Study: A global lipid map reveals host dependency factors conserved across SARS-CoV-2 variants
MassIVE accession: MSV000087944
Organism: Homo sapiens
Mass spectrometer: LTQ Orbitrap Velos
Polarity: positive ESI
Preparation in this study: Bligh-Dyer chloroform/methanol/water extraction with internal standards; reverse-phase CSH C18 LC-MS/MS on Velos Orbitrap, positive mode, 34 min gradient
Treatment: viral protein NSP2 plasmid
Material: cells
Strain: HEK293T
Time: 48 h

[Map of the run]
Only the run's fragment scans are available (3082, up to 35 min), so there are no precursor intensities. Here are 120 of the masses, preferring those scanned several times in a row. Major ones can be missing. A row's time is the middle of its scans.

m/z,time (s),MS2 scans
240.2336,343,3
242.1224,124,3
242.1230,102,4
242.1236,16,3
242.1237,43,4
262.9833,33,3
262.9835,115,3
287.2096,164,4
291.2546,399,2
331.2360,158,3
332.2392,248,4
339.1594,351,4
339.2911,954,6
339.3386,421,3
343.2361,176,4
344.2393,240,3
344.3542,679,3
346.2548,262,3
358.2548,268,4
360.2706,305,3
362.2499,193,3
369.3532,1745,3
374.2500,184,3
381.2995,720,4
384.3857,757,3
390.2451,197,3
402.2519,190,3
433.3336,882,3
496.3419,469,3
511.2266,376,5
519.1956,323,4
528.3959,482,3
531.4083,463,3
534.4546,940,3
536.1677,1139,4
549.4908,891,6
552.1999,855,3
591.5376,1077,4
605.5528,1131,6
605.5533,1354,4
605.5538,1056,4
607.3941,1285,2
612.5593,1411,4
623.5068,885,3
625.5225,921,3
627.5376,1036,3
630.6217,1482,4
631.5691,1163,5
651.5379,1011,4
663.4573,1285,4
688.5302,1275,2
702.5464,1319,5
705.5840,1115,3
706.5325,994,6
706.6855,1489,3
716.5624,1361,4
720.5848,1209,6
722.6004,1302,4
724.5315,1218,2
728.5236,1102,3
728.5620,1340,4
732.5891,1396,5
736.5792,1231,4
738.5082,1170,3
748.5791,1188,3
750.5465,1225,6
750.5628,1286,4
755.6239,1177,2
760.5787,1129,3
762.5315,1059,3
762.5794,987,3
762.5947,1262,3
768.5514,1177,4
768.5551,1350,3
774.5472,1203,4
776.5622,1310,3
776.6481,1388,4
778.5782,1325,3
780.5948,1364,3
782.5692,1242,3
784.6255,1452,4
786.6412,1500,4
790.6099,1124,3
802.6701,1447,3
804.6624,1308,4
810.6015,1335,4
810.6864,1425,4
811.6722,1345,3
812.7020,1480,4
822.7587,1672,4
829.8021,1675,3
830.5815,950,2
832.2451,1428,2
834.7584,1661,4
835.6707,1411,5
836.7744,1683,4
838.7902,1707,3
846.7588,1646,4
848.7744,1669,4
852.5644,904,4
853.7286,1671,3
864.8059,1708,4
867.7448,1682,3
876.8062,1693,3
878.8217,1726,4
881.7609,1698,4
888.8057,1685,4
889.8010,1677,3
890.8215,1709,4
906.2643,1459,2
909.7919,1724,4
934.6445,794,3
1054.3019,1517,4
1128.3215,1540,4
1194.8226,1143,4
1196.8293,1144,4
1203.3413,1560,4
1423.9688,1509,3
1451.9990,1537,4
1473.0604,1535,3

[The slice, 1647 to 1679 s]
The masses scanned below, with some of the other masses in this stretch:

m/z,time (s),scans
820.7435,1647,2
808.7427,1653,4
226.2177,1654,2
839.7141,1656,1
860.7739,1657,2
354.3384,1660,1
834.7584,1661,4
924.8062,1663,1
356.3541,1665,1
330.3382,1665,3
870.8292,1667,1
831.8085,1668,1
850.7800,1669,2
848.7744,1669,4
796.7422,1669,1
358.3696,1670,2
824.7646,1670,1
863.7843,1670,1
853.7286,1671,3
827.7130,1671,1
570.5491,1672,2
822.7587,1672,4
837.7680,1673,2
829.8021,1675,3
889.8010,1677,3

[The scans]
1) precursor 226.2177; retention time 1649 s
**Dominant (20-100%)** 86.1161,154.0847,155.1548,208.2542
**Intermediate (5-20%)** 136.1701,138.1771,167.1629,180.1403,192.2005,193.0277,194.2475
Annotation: Ion formula probably C14H28NO+. A better scan would help confirm this. Some main peaks are unassigned, so the spectrum may be mixed.

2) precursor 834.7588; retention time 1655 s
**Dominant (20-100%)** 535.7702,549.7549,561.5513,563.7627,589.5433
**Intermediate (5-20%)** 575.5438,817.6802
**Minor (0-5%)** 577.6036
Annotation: The ion is C52H100NO6+. A better scan would help confirm this. Some main peaks are unassigned, so the spectrum may be mixed.

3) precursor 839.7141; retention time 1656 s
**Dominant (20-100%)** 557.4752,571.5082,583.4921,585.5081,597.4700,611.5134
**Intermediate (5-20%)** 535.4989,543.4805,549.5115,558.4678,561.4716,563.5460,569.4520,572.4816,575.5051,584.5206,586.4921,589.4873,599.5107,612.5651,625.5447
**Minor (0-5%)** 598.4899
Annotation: The ion is C52H96NaO6+. This ion alone may not settle the call.

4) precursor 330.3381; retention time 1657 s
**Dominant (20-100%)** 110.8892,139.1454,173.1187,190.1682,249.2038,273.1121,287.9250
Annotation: Ion formula probably C20H44NO2+. Some main peaks are unassigned, so the spectrum may be mixed.

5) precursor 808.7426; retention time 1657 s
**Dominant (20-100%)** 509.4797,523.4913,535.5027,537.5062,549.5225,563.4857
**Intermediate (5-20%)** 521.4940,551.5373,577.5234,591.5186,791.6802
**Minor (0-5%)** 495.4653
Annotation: Ion formula probably C50H98NO6+.

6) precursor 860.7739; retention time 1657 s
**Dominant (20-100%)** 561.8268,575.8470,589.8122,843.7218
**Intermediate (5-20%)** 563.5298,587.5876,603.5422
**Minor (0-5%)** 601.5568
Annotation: Ion formula probably C54H102NO6+. Some main peaks are unassigned, so the spectrum may be mixed.

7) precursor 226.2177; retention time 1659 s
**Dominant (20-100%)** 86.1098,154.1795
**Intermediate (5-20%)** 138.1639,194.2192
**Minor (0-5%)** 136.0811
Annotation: Ion formula probably C14H28NO+.

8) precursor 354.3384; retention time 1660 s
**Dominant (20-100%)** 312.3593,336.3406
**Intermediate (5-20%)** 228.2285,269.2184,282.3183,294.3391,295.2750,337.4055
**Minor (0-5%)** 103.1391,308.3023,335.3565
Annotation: Ion formula probably C22H44NO2+. Some main peaks are unassigned, so the spectrum may be mixed.

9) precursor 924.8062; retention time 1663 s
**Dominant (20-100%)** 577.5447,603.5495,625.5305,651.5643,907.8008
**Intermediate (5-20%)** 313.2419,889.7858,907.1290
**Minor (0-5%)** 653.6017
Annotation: Ion formula probably C59H106NO6+.
Assigned peaks: 907.8008: C59H105NO5+•; 651.5643: C43H73NO3+•

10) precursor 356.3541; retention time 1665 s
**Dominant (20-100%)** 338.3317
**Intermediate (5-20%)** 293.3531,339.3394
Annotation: The ion is C22H46NO2+. Some main peaks are unassigned, so the spectrum may be mixed.

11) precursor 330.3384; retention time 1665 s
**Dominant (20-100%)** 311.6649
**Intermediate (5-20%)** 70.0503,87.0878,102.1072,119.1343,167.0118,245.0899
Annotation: Ion formula probably C20H44NO2+. Some main peaks are unassigned, so the spectrum may be mixed.

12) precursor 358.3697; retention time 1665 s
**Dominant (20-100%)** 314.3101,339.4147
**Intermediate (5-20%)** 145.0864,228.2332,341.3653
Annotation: The ion is C22H48NO2+.

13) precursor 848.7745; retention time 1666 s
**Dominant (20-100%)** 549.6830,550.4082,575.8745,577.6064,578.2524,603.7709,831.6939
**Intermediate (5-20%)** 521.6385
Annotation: Ion formula probably C53H102NO6+. Some main peaks are unassigned, so the spectrum may be mixed.

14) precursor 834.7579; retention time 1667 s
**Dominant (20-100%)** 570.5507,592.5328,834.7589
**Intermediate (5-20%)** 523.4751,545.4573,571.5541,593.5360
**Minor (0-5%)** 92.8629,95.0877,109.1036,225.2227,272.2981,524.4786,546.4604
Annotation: Ion formula probably C52H100NO6+. A better scan would help confirm this.
Assigned peaks: 834.7589: precursor; 592.5328: C37H70NO4+; 570.5507: C35H72NO4+; 523.4751: C33H63O4+; 225.2227: C15H29O+

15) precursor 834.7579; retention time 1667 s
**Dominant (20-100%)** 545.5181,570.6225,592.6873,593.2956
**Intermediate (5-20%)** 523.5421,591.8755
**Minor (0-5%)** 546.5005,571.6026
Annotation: Ion formula probably C52H100NO6+. A better scan would help confirm this.

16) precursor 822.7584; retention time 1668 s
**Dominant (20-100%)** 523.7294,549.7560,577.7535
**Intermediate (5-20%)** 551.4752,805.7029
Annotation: Ion formula probably C51H100NO6+.

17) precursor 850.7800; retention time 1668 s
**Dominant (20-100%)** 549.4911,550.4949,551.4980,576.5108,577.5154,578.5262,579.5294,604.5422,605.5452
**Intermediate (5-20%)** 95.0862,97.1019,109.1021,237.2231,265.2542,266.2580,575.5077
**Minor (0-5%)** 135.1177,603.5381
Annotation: Ion formula probably C53H102NO6+. What was isolated is the M+2 isotope of that ion.

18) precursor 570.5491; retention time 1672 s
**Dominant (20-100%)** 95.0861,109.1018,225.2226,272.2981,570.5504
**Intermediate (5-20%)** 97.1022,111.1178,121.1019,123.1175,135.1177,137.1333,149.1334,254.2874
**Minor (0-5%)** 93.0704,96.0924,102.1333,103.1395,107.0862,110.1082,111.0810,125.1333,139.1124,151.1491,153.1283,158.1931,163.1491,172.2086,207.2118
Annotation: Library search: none. Formula: undetermined. By mass alone: 163.1491 C12H19+, 153.1283 C10H17O+, 151.1491 C11H19+, 149.1334 C11H17+, 137.1333 C10H17+, 135.1177 C10H15+, 125.1333 C9H17+, 123.1175 C9H15+, 121.1019 C9H13+, 111.1178 C8H15+, 109.1018 C8H13+, 107.0862 C8H11+, 97.1022 C7H13+, 95.0861 C7H11+, 93.0704 C7H9+.

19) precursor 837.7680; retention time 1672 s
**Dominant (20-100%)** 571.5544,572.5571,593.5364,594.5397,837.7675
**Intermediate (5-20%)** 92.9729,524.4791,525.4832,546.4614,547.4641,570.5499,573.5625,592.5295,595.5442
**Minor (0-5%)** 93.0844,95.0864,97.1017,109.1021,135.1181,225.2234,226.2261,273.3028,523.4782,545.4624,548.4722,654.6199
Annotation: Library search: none. Formula: undetermined. By mass alone: 135.1181 C10H15+, 95.0864 C7H11+.

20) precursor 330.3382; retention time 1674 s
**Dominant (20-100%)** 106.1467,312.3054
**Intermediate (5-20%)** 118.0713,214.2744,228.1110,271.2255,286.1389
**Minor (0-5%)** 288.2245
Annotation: C20H44NO2+; most likely C20H40O2 as [M+NH4]+. No structure assigned.

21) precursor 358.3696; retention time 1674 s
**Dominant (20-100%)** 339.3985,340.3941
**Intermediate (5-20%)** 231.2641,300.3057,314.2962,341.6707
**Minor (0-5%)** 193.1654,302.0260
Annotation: Ion formula probably C22H48NO2+.

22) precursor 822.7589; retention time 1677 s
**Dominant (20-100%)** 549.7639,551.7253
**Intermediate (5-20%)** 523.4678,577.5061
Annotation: Ion formula probably C51H100NO6+. A better scan would help confirm this.

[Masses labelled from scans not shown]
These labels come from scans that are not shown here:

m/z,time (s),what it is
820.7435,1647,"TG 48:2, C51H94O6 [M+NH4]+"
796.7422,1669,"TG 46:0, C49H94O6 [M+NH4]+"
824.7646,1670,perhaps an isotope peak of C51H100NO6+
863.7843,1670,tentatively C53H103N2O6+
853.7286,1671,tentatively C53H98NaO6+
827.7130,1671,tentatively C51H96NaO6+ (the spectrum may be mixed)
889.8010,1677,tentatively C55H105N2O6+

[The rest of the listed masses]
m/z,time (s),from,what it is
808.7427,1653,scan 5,tentatively C50H98NO6+
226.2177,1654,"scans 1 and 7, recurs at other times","tentatively C14H28NO+ (the spectrum may be mixed) (perhaps background, or a peak's tail)"
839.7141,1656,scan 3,probably C52H96NaO6+
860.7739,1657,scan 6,tentatively C54H102NO6+ (the spectrum may be mixed)
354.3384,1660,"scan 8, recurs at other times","tentatively C22H44NO2+ (the spectrum may be mixed) (perhaps background, or a peak's tail)"
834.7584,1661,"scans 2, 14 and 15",probably C52H100NO6+ (the spectrum may be mixed)
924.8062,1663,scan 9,tentatively C59H106NO6+
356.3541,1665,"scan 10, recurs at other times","probably C22H46NO2+ (the spectrum may be mixed) (perhaps background, or a peak's tail)"
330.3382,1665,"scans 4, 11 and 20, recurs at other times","probably C20H40O2 [M+NH4]+ (perhaps background, or a peak's tail)"
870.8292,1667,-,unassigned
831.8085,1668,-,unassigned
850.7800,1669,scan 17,perhaps an isotope peak of C53H102NO6+
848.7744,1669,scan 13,tentatively C53H102NO6+ (the spectrum may be mixed)
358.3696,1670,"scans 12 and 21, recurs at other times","probably C22H48NO2+ (perhaps background, or a peak's tail)"
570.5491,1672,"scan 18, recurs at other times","unassigned (perhaps background, or a peak's tail)"
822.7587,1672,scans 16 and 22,tentatively C51H100NO6+
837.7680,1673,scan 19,unassigned
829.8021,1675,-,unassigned